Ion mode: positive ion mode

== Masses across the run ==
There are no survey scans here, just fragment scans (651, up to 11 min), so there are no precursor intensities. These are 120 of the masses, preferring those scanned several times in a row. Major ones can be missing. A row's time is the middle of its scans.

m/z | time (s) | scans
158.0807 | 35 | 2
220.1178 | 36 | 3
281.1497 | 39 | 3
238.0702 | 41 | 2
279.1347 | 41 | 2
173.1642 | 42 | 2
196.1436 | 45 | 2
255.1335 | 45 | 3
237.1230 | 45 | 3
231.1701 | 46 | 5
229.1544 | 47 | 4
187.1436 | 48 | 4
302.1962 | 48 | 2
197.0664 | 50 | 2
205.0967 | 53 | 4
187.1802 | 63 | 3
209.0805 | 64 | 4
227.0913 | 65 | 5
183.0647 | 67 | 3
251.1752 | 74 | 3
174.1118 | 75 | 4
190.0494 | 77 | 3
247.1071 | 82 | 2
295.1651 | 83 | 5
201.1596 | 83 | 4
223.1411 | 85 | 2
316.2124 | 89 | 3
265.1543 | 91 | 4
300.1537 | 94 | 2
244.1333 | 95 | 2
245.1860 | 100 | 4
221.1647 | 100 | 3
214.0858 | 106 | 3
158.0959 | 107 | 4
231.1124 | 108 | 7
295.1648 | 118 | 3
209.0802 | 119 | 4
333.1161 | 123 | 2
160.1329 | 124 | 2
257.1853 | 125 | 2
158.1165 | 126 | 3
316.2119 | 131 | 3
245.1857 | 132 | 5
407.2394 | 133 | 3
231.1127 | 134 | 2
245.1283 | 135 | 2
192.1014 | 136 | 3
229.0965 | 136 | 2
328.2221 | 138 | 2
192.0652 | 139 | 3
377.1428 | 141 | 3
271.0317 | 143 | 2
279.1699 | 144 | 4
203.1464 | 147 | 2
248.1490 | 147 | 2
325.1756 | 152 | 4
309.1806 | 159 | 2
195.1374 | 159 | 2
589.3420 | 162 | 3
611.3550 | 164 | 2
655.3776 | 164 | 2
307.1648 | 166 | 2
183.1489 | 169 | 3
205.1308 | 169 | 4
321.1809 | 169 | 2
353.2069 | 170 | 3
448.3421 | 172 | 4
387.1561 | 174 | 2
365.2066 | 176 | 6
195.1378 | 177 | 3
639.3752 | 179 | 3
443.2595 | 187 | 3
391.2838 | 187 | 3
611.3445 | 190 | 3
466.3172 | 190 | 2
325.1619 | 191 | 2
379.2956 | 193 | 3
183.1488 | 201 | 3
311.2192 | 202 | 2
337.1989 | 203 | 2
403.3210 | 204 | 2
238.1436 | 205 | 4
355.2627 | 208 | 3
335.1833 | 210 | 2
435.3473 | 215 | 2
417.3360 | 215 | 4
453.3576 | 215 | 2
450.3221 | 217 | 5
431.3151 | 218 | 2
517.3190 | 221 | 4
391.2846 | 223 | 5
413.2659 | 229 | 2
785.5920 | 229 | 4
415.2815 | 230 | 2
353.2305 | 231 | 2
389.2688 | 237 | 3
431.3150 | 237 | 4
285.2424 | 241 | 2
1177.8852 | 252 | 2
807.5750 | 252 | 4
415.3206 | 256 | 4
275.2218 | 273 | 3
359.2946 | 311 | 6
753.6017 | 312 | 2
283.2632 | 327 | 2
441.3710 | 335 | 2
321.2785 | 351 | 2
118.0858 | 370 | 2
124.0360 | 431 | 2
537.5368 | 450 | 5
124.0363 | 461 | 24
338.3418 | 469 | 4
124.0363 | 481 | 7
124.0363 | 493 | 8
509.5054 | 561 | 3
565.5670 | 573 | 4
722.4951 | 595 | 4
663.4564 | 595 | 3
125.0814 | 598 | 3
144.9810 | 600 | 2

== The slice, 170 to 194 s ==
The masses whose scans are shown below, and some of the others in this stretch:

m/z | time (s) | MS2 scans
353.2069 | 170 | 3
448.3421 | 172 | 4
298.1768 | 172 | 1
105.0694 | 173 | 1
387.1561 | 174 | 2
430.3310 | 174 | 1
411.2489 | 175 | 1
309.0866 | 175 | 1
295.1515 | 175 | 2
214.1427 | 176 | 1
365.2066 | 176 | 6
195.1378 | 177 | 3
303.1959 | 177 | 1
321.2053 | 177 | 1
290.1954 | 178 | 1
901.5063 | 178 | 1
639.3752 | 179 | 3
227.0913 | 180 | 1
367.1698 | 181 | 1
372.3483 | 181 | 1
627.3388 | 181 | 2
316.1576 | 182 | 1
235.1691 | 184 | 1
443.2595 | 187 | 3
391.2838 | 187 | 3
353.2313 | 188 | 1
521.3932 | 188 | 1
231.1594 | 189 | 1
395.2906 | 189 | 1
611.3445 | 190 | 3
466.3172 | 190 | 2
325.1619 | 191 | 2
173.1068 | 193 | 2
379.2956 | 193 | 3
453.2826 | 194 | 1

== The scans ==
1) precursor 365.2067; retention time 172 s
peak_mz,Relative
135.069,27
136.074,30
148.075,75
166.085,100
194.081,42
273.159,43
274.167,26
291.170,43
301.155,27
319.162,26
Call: Tentative composition C19H29N2O5+. This scan alone may not settle the call.

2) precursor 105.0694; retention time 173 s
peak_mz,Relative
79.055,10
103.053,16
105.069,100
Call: Composition C8H9+; not identified further.

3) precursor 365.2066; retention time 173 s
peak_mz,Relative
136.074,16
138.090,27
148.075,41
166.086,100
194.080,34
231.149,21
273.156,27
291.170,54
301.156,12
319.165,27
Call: Tentative composition C19H29N2O5+. (p = 0.75).
Peaks:
- 319.165 C17H23N2O4+ (loss of C2H6O)
- 291.170 C16H23N2O3+ (loss of C3H6O2)
- 231.149 C14H19N2O+
- 194.080 C10H12NO3+
- 166.086 C9H12NO2+
- 148.075 C9H10NO+

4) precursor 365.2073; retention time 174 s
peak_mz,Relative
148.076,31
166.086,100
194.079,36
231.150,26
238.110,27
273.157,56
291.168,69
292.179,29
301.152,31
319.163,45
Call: Tentative composition C19H29N2O5+. This scan alone may not settle the call. (p = 0.74).
Peaks:
- 319.163 C17H23N2O4+ (loss of C2H6O)
- 166.086 C9H12NO2+
- 148.076 C9H10NO+

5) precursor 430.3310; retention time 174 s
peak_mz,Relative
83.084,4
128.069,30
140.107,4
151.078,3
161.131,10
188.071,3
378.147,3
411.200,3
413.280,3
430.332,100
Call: Tentative composition C27H44NO3+.

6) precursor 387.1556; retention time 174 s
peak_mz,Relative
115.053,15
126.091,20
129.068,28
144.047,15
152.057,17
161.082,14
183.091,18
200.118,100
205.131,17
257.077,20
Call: Low-mass fragments fit 115.053 C9H7+.

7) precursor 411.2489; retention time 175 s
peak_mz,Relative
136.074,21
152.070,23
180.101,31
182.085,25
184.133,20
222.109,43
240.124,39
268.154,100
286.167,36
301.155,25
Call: Tentative composition C21H35N2O6+. This scan alone may not settle the call.

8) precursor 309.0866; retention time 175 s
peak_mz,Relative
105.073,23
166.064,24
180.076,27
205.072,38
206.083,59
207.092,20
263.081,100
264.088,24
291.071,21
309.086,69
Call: C17H13N2O4+; most likely C17H12N2O4 as [M+H]+. No structure assigned.

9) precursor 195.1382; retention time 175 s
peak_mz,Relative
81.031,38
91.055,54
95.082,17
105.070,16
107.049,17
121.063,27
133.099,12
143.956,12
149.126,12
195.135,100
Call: Low-mass fragments fit 107.049 C7H7O+, 105.070 C8H9+, 91.055 C7H7+. Possible markers: 91.055 (benzyl or tropylium).

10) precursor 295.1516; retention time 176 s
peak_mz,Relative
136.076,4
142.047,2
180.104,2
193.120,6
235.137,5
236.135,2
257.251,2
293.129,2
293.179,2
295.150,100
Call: Tentative composition C14H24NaO5+. This ion alone may not settle the call.

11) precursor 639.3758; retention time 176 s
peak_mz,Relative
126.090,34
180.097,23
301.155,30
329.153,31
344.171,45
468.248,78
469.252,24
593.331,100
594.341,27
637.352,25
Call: C35H51N4O7+; most likely C35H50N4O7 as [M+H]+. No structure assigned. (p = 0.84). Class: Tetrapyrroles and derivatives. This scan alone may not settle the call.
Peaks:
- 593.331 C33H45N4O6+ (loss of C2H6O)
- 468.248 C26H34N3O5+
- 344.171 C16H26NO7+
- 329.153 C23H21O2+
- 301.155 C17H21N2O3+
- 180.097 C5H14N3O4+
- 126.090 C7H12NO+

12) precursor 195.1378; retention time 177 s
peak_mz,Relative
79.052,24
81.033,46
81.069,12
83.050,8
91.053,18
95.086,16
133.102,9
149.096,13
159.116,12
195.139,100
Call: C12H19O2+; most likely C12H18O2 as [M+H]+. No structure assigned. (p = 0.78).
Peaks:
- 195.139 precursor
- 159.116 C12H15+ (loss of 2 H2O)
- 149.096 C10H13O+ (loss of C2H6O)
- 95.086 C7H11+
- 91.053 C7H7+
- 81.069 C6H9+
- 81.033 C5H5O+
Possible structures for C12H18O2 [M+H]+ (probability):
- C=C(C)C1CC=C(C)C(OC(C)=O)C1, p=10%
- 1-hydroxy-8-methyltricyclo[5.2.2.04,8]undecan-3-one, CC12CC3(O)CCC1CCC2C(=O)C3, p=5%
- 1-(furan-2-ylmethyl)-2-methylcyclohexan-1-ol, CC1CCCCC1(O)Cc1ccco1, p=3%
- something else, p=82%

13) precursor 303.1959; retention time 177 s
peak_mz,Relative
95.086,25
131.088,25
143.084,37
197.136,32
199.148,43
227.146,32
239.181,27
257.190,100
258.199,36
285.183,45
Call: Composition C19H27O3+; not identified further. Some main peaks are unassigned, so the spectrum may be mixed.

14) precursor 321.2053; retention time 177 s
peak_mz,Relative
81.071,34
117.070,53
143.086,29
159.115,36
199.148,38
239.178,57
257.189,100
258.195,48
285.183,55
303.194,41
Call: C19H29O4+; most likely C19H28O4 as [M+H]+. No structure assigned. (p = 0.88).
Peaks:
- 303.194 C19H27O3+ (loss of H2O)
- 257.189 C18H25O+ (loss of CH2O2 + H2O)
- 239.178 C18H23+
- 199.148 C15H19+
- 143.086 C11H11+
- 117.070 C9H9+
- 81.071 C6H9+

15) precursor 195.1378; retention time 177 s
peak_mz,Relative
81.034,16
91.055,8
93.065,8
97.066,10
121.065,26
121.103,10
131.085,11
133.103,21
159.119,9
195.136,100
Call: Composition C12H19O2+; not identified further.

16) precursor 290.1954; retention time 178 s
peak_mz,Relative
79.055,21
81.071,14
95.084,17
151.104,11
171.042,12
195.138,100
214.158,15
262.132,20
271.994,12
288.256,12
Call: Tentative composition C14H28NO5+. (p = 0.80).
Peaks:
- 195.138 C12H19O2+
- 81.071 C6H9+
- 79.055 C6H7+

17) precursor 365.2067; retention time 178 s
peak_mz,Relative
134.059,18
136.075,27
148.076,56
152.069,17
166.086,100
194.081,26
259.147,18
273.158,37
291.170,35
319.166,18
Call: Tentative composition C19H29N2O5+. (p = 0.75).
Peaks:
- 319.166 C17H23N2O4+ (loss of C2H6O)
- 291.170 C16H23N2O3+ (loss of C3H6O2)
- 273.158 C16H21N2O2+ (loss of C3H8O3)
- 194.081 C10H12NO3+
- 166.086 C9H12NO2+
- 152.069 C8H10NO2+
- 148.076 C9H10NO+
- 136.075 C8H10NO+

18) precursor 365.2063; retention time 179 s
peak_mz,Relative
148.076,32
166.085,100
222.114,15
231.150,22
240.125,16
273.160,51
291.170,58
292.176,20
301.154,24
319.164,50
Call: Tentative composition C19H29N2O5+. (p = 0.75).
Peaks:
- 319.164 C17H23N2O4+ (loss of C2H6O)
- 301.154 C17H21N2O3+
- 291.170 C16H23N2O3+ (loss of C3H6O2)
- 273.160 C16H21N2O2+ (loss of C3H8O3)
- 166.085 C9H12NO2+
- 148.076 C9H10NO+

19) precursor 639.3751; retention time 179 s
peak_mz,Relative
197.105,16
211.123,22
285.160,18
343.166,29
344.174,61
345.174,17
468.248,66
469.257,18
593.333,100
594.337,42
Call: C35H51N4O7+; most likely C35H50N4O7 as [M+H]+. No structure assigned. (p = 0.87). Class: Tetrapyrroles and derivatives.
Peaks:
- 593.333 C33H45N4O6+ (loss of C2H6O)
- 469.257 C28H37O6+
- 468.248 C26H34N3O5+
- 344.174 C22H22N3O+
- 343.166 C19H23N2O4+
- 285.160 C17H21N2O2+
- 211.123 C14H15N2+
- 197.105 C10H15NO3+•

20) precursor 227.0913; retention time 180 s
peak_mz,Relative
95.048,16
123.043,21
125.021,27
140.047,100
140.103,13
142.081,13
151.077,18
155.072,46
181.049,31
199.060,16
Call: C11H15O5+; most likely C11H14O5 as [M+H]+. No structure assigned.

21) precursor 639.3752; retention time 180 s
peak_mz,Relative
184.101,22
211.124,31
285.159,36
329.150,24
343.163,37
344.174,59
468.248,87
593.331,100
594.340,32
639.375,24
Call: C35H51N4O7+; most likely C35H50N4O7 as [M+H]+. No structure assigned. (p = 0.87). Class: Tetrapyrroles and derivatives. This scan alone may not settle the call.
Peaks:
- 639.375 precursor
- 593.331 C33H45N4O6+ (loss of C2H6O)
- 468.248 C26H34N3O5+
- 344.174 C22H22N3O+
- 343.163 C19H23N2O4+
- 329.150 C18H21N2O4+
- 285.159 C17H21N2O2+

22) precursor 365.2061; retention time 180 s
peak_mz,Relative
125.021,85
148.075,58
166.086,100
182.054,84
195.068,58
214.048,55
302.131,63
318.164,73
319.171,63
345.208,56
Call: Tentative composition C19H29N2O5+. This scan alone may not settle the call.

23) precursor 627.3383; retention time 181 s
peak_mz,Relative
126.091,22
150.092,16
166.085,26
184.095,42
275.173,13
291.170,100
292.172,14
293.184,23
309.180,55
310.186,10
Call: Tentative composition C33H47N4O8+. (p = 0.58).
Peaks:
- 310.186 C13H28NO7+
- 309.180 C16H25N2O4+
- 293.184 C16H25N2O3+
- 291.170 C16H23N2O3+
- 275.173 C16H23N2O2+
- 184.095 C7H12N4O2+•
- 166.085 C9H12NO2+
- 126.091 C7H12NO+

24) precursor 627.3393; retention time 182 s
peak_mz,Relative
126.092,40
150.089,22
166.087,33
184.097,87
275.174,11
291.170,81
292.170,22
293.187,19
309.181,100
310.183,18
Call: Tentative composition C33H47N4O8+. (p = 0.58).
Peaks:
- 309.181 C16H25N2O4+
- 293.187 C19H23N3+•
- 291.170 C16H23N2O3+
- 275.174 C16H23N2O2+
- 184.097 C9H14NO3+
- 166.087 C9H12NO2+
- 150.089 C7H10N4+•

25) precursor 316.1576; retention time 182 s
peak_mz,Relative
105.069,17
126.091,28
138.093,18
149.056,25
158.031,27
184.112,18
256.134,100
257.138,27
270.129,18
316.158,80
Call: Low-mass fragments fit 105.069 C8H9+.

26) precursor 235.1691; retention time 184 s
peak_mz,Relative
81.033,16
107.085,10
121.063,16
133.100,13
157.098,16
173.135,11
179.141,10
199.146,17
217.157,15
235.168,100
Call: Composition C15H23O2+; not identified further.

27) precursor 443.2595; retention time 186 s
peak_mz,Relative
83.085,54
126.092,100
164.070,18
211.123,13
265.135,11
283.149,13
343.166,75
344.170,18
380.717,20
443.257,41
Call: Low-mass fragments fit 126.092 C7H12NO+, 83.085 C6H11+.

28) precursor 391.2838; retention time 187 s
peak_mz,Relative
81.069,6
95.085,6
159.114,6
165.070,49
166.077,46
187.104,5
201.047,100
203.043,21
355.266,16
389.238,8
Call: Tentative composition C24H39O4+. This scan alone may not settle the call. Some main peaks are unassigned, so the spectrum may be mixed.

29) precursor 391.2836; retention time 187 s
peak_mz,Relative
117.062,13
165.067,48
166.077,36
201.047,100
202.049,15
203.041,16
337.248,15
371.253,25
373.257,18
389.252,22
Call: Tentative composition C24H39O4+. Some main peaks are unassigned, so the spectrum may be mixed.

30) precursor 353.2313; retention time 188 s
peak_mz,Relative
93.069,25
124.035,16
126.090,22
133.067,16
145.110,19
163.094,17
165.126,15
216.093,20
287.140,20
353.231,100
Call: Tentative composition C20H33O5+. Some main peaks are unassigned, so the spectrum may be mixed.

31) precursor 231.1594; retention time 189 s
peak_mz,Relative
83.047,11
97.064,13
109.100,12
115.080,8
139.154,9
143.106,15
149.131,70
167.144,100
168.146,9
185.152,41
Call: Composition C12H23O4+; not identified further. This scan alone may not settle the call.

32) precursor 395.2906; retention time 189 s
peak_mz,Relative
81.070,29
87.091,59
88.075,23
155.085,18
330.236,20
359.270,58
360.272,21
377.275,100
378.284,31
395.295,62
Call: Losses from the precursor: 2 H2O to 359.270. Low-mass fragments fit 155.085 C12H11+, 88.075 C4H10NO+, 87.091 C4H11N2+, 81.070 C6H9+.

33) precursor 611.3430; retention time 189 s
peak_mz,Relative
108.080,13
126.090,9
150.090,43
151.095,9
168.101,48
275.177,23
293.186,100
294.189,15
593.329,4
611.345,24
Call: C33H47N4O7+; most likely C33H46N4O7 as [M+H]+. No structure assigned. (p = 0.81).
Peaks:
- 611.345 precursor
- 293.186 C16H25N2O3+
- 168.101 C9H14NO2+
- 150.090 C9H12NO+
- 108.080 C7H10N+

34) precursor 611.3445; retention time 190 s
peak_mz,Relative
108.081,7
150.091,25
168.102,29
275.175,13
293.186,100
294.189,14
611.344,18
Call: Tentative composition C33H47N4O7+. (p = 0.82).
Peaks:
- 611.344 precursor
- 293.186 C16H25N2O3+
- 275.175 C16H23N2O2+
- 168.102 C9H14NO2+
- 150.091 C9H12NO+
- 108.081 C7H10N+

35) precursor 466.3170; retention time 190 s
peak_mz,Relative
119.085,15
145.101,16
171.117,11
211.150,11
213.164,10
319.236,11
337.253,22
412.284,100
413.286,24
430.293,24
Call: Tentatively glycocholic acid, CC(CCC(=O)NCC(=O)O)C1CCC2C3C(O)CC4CC(O)CCC4(C)C3CC(O)C12C or a related isomer (C26H43NO6, [M+H]+). (p = 0.64). Class: Steroids and steroid derivatives.
Peaks:
- 430.293 C26H40NO4+ (loss of 2 H2O)
- 412.284 C26H38NO3+ (loss of 3 H2O)
- 337.253 C24H33O+
- 213.164 C16H21+
- 171.117 C13H15+
- 145.101 C11H13+
- 119.085 C9H11+
Possible structures for C26H43NO6 [M+H]+ (probability):
- glycocholic acid, CC(CCC(=O)NCC(=O)O)C1CCC2C3C(O)CC4CC(O)CCC4(C)C3CC(O)C12C, p=10%
- CC(CCC(=O)NCC(=O)O)C1CCC2C3(O)CCC4CC(O)CCC4(C)C3CC(O)C12C, p=9%
- CC(CCC(=O)NCC(=O)O)C1CCC2C3CC(O)C4C(O)CCCC4(C)C3CC(O)C12C, p=7%
- glycohyocholic acid, CC(CCC(=O)NCC(=O)O)C1CCC2C3C(O)C(O)C4CC(O)CCC4(C)C3CCC12C, p=6%
- something else, p=68%

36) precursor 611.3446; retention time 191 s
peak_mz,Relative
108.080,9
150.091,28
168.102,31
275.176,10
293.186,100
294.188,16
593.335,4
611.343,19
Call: C33H47N4O7+; most likely C33H46N4O7 as [M+H]+. No structure assigned. This scan alone may not settle the call. (p = 0.75).
Peaks:
- 611.343 precursor
- 593.335 C33H45N4O6+ (loss of H2O)
- 293.186 C16H25N2O3+
- 275.176 C16H23N2O2+
- 168.102 C9H14NO2+
- 150.091 C9H12NO+
- 108.080 C7H10N+

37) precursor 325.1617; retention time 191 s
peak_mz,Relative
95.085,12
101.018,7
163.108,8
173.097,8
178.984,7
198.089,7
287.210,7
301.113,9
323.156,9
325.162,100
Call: Losses from the precursor: C6H10O5 to 163.108. Low-mass fragments fit 95.085 C7H11+.

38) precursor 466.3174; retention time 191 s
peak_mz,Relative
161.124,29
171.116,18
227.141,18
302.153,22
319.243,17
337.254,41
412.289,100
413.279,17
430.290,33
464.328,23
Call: Tentative composition C26H44NO6+.

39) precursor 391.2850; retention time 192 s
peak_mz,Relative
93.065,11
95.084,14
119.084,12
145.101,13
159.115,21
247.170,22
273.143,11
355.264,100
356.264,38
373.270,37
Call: C24H39O4+; most likely C24H38O4 as [M+H]+. No structure assigned.

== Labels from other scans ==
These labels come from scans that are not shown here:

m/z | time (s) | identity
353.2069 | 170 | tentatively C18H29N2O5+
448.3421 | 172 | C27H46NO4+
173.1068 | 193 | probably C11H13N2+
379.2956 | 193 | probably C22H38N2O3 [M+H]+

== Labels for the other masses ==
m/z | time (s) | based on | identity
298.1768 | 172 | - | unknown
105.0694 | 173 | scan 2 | probably C8H9+
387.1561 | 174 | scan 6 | unknown
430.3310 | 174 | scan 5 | tentatively C27H44NO3+
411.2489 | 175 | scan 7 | tentatively C21H35N2O6+
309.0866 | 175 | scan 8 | probably C17H12N2O4 [M+H]+
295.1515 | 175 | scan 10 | tentatively C14H24NaO5+
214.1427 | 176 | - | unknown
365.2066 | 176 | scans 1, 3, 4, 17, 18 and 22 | tentatively C19H29N2O5+
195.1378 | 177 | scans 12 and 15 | probably C12H18O2 [M+H]+
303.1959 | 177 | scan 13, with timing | probably [M+H-H2O]+ of the molecule that gives 321.2053 (C19H28O4)
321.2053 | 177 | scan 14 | probably C19H28O4 [M+H]+
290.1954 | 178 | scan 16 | tentatively C14H28NO5+
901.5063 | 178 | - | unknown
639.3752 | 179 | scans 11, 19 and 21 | probably C35H50N4O7 [M+H]+
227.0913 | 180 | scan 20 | probably C11H14O5 [M+H]+
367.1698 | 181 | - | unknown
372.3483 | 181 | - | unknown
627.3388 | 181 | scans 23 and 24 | tentatively C33H47N4O8+
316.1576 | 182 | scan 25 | unknown
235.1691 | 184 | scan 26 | probably C15H23O2+
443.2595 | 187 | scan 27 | unknown
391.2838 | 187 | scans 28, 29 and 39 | probably C24H38O4 [M+H]+
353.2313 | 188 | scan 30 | tentatively C20H33O5+ (the spectrum may be mixed)
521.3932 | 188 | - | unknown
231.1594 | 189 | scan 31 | probably C12H23O4+
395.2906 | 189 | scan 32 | unknown
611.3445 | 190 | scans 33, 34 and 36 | probably C33H46N4O7 [M+H]+
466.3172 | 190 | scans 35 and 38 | tentatively glycocholic acid or an isomer, C26H43NO6 [M+H]+
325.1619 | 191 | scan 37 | unknown
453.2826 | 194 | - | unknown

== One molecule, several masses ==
- At 177 s, 2 masses probably come from one molecule, C19H28O4: 321.2053 [M+H]+ and 303.1959 [M+H-H2O]+.